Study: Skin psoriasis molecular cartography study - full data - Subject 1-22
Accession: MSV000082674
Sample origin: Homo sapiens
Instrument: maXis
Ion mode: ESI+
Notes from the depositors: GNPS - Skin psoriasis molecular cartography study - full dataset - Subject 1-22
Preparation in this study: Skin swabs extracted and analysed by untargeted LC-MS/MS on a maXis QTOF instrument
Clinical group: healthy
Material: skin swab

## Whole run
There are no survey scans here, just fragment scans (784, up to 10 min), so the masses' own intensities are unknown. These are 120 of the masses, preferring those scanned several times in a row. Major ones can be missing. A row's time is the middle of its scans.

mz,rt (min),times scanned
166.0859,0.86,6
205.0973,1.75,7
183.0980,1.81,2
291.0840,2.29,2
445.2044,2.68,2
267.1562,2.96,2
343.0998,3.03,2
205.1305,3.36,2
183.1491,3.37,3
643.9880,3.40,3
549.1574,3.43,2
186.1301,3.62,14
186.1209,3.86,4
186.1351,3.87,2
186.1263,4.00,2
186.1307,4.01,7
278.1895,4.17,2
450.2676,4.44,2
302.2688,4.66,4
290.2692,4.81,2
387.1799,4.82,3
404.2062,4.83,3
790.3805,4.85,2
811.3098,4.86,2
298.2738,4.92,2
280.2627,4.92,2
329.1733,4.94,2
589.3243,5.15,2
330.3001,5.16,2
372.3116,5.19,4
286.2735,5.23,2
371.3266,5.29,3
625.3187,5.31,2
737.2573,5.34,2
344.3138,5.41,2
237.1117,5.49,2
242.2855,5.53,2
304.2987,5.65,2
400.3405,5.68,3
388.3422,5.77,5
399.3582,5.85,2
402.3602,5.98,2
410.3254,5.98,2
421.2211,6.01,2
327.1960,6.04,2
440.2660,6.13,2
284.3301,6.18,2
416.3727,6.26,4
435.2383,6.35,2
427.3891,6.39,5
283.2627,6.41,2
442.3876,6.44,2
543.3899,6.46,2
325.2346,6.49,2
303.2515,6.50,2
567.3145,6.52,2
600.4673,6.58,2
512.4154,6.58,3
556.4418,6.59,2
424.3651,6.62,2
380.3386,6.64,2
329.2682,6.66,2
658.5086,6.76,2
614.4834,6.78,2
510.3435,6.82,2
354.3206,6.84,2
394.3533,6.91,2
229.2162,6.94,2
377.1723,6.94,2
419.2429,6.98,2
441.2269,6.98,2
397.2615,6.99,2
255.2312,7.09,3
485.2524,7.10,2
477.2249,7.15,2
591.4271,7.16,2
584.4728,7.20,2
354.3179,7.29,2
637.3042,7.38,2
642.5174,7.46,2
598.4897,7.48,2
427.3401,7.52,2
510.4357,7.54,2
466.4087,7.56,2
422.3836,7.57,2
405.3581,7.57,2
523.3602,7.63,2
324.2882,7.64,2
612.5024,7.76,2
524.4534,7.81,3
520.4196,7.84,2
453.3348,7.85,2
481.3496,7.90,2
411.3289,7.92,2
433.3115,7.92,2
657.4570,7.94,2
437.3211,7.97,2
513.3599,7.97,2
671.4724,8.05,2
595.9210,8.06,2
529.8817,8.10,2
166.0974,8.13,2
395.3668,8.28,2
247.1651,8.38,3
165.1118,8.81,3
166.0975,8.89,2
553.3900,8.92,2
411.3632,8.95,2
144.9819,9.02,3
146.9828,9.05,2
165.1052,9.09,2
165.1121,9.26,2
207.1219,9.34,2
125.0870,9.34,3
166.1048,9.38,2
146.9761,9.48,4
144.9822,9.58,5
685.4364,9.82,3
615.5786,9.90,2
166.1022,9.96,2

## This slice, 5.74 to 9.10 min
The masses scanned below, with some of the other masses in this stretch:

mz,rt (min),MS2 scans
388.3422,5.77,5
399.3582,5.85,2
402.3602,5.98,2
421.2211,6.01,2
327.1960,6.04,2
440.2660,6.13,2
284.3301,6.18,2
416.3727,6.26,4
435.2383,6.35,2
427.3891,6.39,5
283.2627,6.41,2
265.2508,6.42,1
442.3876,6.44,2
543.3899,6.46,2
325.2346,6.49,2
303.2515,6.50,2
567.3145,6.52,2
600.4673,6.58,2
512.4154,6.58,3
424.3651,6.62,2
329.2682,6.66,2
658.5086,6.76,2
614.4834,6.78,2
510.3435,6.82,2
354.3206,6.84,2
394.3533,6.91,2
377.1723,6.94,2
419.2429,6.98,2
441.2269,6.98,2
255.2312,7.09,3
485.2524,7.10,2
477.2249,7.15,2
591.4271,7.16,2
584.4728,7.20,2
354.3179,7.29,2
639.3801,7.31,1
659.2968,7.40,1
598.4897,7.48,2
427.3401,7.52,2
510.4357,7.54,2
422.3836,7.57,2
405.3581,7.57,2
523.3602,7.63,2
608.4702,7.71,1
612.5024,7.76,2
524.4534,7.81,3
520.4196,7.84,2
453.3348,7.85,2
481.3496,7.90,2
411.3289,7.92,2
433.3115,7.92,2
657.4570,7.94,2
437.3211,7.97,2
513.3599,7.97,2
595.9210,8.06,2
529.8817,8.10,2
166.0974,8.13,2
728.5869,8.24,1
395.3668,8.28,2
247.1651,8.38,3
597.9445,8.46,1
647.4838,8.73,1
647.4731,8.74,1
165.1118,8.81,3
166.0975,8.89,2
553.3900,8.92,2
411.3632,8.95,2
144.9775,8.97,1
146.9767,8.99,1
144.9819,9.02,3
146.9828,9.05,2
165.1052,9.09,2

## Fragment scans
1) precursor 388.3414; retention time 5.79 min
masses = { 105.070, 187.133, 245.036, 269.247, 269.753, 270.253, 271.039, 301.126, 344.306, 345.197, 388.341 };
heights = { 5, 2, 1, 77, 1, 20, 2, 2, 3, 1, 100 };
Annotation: Best ion formula, uncertain: C22H46NO4+.
Peak assignments:
105.070 C8H9+
269.247 C17H33O2+
388.341 C22H46NO4+ (precursor)

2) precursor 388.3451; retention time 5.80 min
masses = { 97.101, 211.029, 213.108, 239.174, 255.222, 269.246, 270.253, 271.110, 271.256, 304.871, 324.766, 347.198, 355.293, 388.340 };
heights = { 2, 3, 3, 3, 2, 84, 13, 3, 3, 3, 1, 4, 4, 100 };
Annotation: Likely formula C22H46NO4 ([M]+, ion C22H46NO4+).
Structure candidates for C22H46NO4 [M]+, most likely first:
0.14 CCCCCCCCCCCCCCC(=O)OCC[N+](C)(CCO)CCO (in silico)
0.03 CCCCCCCCCCCCCC(=O)OCCC[N+](C)(C)CC(O)CO (in silico)
0.03 CCCCCCCCCCCCCC(=O)OCCC[N+](C)(CCO)CCO (in silico)
0.80 not listed
Peak assignments:
269.246 C17H33O2+
388.340 C22H46NO4+ (precursor)

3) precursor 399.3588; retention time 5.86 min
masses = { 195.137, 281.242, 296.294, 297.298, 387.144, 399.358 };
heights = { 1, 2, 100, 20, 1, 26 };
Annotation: Likely pendecamaine, CCCCCCCCCCCCCCCC(=O)NCCC[N+](C)(C)CC(=O)[O-] or a close isomer (C23H46N2O3, [M+H]+).
Peak assignments:
296.294 C19H38NO+
399.358 C23H47N2O3+ (precursor)

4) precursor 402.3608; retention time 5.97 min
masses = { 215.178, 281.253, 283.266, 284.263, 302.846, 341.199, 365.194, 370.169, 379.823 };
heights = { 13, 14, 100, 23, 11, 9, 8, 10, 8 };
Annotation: Best ion formula, uncertain: C23H48NO4+. A better scan would help confirm this.

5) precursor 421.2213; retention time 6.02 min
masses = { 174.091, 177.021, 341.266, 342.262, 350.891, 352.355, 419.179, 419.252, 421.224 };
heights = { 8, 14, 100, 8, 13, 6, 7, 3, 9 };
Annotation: Likely formula C18H38O7S ([M+Na]+, ion C18H38NaO7S+). A better scan would help confirm this.
Structure candidates for C18H38O7S [M+Na]+, most likely first:
0.41 2-[2-(2-dodecoxyethoxy)ethoxy]ethyl hydrogen sulfate, CCCCCCCCCCCCOCCOCCOCCOS(=O)(=O)O
0.59 not listed
Peak assignments:
177.021 C6H9O4S+
341.266 C18H38NaO4+ (SO3 lost)
421.224 C18H38NaO7S+ (precursor)

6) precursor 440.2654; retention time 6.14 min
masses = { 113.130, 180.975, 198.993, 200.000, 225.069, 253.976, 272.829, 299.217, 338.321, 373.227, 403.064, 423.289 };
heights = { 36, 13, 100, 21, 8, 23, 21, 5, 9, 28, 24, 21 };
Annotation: Best ion formula, uncertain: C20H42NO7S+. Another ion of the same compound would help confirm this.

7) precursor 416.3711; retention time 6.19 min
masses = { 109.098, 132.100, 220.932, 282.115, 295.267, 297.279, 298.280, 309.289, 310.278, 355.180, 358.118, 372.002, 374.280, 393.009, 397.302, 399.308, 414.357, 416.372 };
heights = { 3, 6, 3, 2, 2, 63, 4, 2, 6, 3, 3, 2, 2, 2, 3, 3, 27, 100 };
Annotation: Best ion formula, uncertain: C24H50NO4+. A better scan would help confirm this.
Peak assignments:
297.279 C19H37O2+
416.372 C24H50NO4+ (precursor)

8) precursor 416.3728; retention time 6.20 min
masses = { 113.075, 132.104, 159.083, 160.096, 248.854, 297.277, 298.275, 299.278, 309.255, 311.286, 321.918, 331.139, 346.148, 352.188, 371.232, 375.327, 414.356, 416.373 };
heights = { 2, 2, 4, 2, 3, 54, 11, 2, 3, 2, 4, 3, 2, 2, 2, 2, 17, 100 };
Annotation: Best ion formula, uncertain: C24H50NO4+.
Structure candidates, most likely first:
0.07 Dilauroyl peroxide, CCCCCCCCCCCC(=O)OOC(=O)CCCCCCCCCCC as [M+NH4]+
0.04 CCCCCCCCCCCCCCCCCC(=O)OCCN(CCO)CCO as [M+H]+
0.89 not listed
Peak assignments:
297.277 C19H37O2+
298.275 C18H36NO2+
416.373 C24H50NO4+ (precursor)

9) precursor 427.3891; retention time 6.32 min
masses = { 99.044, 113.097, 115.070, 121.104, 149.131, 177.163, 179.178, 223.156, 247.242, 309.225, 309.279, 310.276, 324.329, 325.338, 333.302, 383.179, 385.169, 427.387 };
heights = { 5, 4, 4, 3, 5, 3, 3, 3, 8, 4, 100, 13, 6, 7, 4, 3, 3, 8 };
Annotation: Likely formula C25H50N2O3 ([M+H]+, ion C25H51N2O3+). A better scan would help confirm this.
Structure candidates for C25H50N2O3 [M+H]+, most likely first:
0.35 carboxymethyl-dimethyl-[3-(octadecanoylamino)propyl]azanium, CCCCCCCCCCCCCCCCCC(=O)NCCC[N+](C)(C)CC(=O)[O-]
0.06 CC(C)CCCCCCCCCCCCCCC(=O)NCCC[N+](C)(C)CC(=O)[O-]
0.59 not listed
Peak assignments:
99.044 C5H7O2+
309.279 C20H37O2+
310.276 C19H36NO2+
427.387 C25H51N2O3+ (precursor)

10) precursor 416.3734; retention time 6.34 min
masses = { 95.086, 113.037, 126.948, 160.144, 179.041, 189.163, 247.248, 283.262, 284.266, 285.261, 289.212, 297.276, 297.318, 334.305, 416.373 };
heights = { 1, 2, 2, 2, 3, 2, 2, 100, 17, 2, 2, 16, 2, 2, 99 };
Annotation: Best ion formula, uncertain: C24H50NO4+. A better scan would help confirm this.
Peak assignments:
283.262 C18H35O2+
416.373 C24H50NO4+ (precursor)

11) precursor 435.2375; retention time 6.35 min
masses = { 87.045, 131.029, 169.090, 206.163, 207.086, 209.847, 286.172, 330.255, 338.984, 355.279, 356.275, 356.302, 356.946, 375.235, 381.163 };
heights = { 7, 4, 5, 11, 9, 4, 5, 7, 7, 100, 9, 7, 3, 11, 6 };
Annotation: Tentatively 2-[2-(2-tridecoxyethoxy)ethoxy]ethyl hydrogen sulfate, CCCCCCCCCCCCCOCCOCCOCCOS(=O)(=O)O or a related isomer (C19H40O7S, [M+Na]+).
Peak assignments:
207.086 C8H15O6+
355.279 C19H40NaO4+ (SO3 lost)
375.235 C17H36NaO7+ (C2H4S lost)

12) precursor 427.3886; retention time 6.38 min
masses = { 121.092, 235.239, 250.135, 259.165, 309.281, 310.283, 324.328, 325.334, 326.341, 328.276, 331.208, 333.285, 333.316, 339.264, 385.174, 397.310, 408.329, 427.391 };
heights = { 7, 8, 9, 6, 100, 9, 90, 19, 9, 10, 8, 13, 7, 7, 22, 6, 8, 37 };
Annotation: Best ion formula, uncertain: C25H51N2O3+.
Structure candidates for C25H50N2O3 [M+H]+, most likely first:
0.38 carboxymethyl-dimethyl-[3-(octadecanoylamino)propyl]azanium, CCCCCCCCCCCCCCCCCC(=O)NCCC[N+](C)(C)CC(=O)[O-]
0.04 CC(C)CCCCCCCCCCCCCCC(=O)NCCC[N+](C)(C)CC(=O)[O-]
0.58 not listed
Peak assignments:
309.281 C20H37O2+
324.328 C21H42NO+
326.341 C21H44NO+
333.316 C23H41O+
427.391 C25H51N2O3+ (precursor)

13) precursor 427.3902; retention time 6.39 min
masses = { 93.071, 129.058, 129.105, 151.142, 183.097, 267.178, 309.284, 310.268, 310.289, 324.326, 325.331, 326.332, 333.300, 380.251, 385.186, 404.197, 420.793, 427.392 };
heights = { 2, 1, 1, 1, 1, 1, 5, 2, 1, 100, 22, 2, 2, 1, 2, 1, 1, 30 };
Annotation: Best ion formula, uncertain: C25H51N2O3+. A better scan would help confirm this.
Structure candidates for C25H50N2O3 [M+H]+, most likely first:
0.35 carboxymethyl-dimethyl-[3-(octadecanoylamino)propyl]azanium, CCCCCCCCCCCCCCCCCC(=O)NCCC[N+](C)(C)CC(=O)[O-]
0.06 CC(C)CCCCCCCCCCCCCCC(=O)NCCC[N+](C)(C)CC(=O)[O-]
0.59 not listed
Peak assignments:
324.326 C21H42NO+
427.392 C25H51N2O3+ (precursor)

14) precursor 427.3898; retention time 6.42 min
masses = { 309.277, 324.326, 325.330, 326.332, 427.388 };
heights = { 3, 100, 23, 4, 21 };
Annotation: Tentatively carboxymethyl-dimethyl-[3-(octadecanoylamino)propyl]azanium, CCCCCCCCCCCCCCCCCC(=O)NCCC[N+](C)(C)CC(=O)[O-] or a related isomer (C25H50N2O3, [M+H]+).
Peak assignments:
324.326 C21H42NO+
427.388 C25H51N2O3+ (precursor)

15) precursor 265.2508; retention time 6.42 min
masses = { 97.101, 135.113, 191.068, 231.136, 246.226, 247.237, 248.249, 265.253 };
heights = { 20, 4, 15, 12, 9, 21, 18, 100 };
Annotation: Best ion formula, uncertain: C18H33O+. Another ion of the same compound would help confirm this.

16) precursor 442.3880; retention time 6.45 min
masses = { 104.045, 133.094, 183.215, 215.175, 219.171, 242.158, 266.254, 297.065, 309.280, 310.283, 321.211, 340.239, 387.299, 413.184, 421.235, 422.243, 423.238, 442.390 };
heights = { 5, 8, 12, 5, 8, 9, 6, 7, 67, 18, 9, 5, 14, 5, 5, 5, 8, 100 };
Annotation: Best ion formula, uncertain: C26H52NO4+.

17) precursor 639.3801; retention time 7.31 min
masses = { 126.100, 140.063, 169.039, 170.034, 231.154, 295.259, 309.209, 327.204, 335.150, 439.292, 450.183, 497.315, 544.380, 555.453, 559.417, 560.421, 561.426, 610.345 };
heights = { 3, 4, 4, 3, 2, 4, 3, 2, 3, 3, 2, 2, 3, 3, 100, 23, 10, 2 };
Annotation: Likely formula C29H60O11S ([M+Na]+, ion C29H60NaO11S+).
Structure candidates for C29H60O11S [M+Na]+, most likely first:
0.20 CCCCCCCCCCCCCCCOCCOCCOCCOCCOCCOCCOCCOS(=O)(=O)O (in silico)
0.80 not listed
Peak assignments:
295.259 C17H36NaO2+
559.417 C29H60NaO8+ (SO3 lost)

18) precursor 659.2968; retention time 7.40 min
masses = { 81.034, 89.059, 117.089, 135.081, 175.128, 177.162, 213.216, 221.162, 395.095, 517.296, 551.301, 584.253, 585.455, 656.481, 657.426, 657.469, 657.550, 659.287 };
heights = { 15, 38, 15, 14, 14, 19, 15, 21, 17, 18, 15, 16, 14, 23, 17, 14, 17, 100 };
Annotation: Small ions: 89.059 C4H9O2+, 81.034 C5H5O+. No formula scored well. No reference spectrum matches.

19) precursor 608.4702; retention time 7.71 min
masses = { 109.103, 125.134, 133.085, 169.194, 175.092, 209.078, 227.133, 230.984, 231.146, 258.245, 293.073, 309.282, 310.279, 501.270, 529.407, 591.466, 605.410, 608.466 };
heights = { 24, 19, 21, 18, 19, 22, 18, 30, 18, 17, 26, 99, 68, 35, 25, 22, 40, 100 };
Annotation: Small ions: 169.194 C12H25+, 125.134 C9H17+. No formula scored well. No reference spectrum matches.

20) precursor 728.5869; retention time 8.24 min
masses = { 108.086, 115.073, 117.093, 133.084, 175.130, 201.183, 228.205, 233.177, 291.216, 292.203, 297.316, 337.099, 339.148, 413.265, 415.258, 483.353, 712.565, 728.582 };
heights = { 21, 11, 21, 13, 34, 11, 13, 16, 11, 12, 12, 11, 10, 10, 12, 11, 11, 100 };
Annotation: Best ion formula, uncertain: C38H82NO11+. A better scan would help confirm this.

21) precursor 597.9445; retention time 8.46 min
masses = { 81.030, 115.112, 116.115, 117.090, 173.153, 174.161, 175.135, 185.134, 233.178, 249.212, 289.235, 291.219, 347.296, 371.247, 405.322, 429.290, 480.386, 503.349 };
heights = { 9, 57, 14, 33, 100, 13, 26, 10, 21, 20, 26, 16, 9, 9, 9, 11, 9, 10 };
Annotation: Small ions: 174.161 C8H20N3O+, 115.112 C7H15O+. No formula scored well. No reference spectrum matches.

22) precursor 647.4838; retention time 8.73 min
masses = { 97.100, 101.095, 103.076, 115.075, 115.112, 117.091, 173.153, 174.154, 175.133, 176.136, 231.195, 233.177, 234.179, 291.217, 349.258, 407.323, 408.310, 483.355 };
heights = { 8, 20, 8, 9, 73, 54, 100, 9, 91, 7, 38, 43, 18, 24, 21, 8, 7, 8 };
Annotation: Small ions: 115.112 C7H15O+, 103.076 C5H11O2+, 97.100 C7H13+. Ranked ion formulas (unconfirmed): C34H67N2O9+ 0.19. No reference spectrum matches.

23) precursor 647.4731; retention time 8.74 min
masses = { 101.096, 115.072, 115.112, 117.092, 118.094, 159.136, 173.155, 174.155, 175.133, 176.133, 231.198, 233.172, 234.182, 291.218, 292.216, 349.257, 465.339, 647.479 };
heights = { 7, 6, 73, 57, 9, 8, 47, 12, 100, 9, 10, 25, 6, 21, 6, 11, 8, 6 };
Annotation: Small ions: 173.155 C10H21O2+, 117.092 C6H13O2+. No formula scored well. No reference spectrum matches.

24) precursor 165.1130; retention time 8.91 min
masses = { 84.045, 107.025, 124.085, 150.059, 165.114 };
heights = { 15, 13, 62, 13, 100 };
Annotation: Best ion formula, uncertain: C8H13N4+. A better scan would help confirm this.

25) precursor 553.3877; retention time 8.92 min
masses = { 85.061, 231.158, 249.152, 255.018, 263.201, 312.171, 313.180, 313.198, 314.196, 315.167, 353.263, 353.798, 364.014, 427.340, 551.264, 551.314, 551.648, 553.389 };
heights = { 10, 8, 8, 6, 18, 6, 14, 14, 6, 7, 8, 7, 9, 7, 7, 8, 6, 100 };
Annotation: Best ion formula, uncertain: C33H54NaO5+. A better scan would help confirm this.

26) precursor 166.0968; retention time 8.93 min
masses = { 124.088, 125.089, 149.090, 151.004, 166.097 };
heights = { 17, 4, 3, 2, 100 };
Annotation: Best ion formula, uncertain: C8H12N3O+. A better scan would help confirm this.
Peak assignments:
124.088 C6H10N3+ (C2H2O lost)
166.097 C8H12N3O+ (precursor)

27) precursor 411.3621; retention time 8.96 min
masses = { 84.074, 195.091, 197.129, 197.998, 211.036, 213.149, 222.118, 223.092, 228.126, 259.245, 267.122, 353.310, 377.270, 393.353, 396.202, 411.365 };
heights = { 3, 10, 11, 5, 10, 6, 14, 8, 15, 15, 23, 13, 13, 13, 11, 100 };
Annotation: Best ion formula, uncertain: C29H47O+. A better scan would help confirm this. Much of the strong signal is not assigned to this ion.

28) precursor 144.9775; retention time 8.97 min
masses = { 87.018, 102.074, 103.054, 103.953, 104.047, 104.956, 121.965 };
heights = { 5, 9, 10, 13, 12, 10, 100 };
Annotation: Likely inorganic or metal-containing ion.

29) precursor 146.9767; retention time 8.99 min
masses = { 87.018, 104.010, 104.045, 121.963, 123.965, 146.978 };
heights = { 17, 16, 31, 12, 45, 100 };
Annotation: Likely inorganic or metal-containing ion. A better scan would help confirm this.

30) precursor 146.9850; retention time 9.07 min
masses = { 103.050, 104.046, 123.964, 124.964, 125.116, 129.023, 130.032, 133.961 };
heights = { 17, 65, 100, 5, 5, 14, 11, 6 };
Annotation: Likely inorganic or metal-containing ion. A better scan would help confirm this.

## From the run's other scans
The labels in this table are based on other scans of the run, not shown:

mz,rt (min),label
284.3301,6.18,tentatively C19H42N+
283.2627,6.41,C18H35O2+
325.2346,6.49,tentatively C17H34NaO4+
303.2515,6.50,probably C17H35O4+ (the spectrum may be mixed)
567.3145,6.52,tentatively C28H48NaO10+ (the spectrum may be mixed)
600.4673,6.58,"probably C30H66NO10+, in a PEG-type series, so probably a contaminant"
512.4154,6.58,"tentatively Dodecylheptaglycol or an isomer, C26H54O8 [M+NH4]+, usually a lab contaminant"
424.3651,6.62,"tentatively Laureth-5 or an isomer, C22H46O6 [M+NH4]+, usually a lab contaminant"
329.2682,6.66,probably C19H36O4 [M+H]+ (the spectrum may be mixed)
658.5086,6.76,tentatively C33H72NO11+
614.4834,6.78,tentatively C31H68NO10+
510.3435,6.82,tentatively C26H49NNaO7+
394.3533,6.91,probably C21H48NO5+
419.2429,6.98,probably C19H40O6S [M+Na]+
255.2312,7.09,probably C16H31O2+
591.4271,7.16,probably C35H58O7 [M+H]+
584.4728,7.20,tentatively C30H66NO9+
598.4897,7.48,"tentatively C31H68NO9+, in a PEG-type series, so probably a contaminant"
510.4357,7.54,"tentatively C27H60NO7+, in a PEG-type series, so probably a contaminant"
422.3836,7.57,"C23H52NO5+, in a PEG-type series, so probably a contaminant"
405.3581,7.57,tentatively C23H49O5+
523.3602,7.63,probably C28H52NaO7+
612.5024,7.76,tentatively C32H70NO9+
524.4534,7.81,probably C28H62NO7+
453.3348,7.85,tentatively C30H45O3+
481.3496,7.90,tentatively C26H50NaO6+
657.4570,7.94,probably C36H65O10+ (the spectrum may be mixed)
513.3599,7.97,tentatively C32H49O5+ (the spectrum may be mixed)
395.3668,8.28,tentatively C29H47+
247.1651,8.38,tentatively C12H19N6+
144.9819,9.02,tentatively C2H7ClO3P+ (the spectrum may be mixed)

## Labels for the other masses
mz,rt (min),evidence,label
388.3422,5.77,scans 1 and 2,probably C22H46NO4 [M]+
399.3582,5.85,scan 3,"likely pendecamaine or an isomer, C23H46N2O3 [M+H]+, usually a lab contaminant"
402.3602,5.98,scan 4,tentatively C23H48NO4+
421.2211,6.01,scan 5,probably C18H38O7S [M+Na]+
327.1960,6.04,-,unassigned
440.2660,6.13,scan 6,tentatively C20H42NO7S+
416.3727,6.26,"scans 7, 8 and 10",tentatively C24H50NO4+
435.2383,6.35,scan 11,"tentatively 2-[2-(2-tridecoxyethoxy)ethoxy]ethyl hydrogen sulfate or an isomer, C19H40O7S [M+Na]+, usually a lab contaminant"
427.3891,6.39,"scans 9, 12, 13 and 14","tentatively carboxymethyl-dimethyl-[3-(octadecanoylamino)propyl]azanium or an isomer, C25H50N2O3 [M+H]+, usually a lab contaminant"
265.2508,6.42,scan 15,tentatively C18H33O+
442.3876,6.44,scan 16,tentatively C26H52NO4+
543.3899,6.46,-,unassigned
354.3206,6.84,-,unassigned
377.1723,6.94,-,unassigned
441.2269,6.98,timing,probably [M+2Na-H]+ of the molecule that gives 419.2429 (C19H40O6S)
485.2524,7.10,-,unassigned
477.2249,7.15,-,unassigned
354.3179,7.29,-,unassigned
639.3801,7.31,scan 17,probably C29H60O11S [M+Na]+
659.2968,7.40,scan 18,unassigned
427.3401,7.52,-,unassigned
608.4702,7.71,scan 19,unassigned
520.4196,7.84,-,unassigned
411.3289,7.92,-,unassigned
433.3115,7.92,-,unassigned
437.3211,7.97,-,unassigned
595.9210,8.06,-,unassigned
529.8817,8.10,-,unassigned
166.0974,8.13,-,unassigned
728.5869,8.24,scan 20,tentatively C38H82NO11+
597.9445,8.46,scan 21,unassigned
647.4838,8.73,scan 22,unassigned
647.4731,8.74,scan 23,unassigned
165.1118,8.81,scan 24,tentatively C8H13N4+
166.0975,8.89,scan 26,tentatively C8H12N3O+
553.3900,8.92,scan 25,tentatively C33H54NaO5+
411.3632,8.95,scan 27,tentatively C29H47O+ (the spectrum may be mixed)
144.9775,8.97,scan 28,probably an inorganic or metal-containing ion
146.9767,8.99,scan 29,probably an inorganic or metal-containing ion
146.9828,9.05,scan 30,probably an inorganic or metal-containing ion
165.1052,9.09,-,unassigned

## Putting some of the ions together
- At 6.98 min, 2 masses probably come from one molecule, C19H40O6S: 419.2429 [M+Na]+ and 441.2269 [M+2Na-H]+.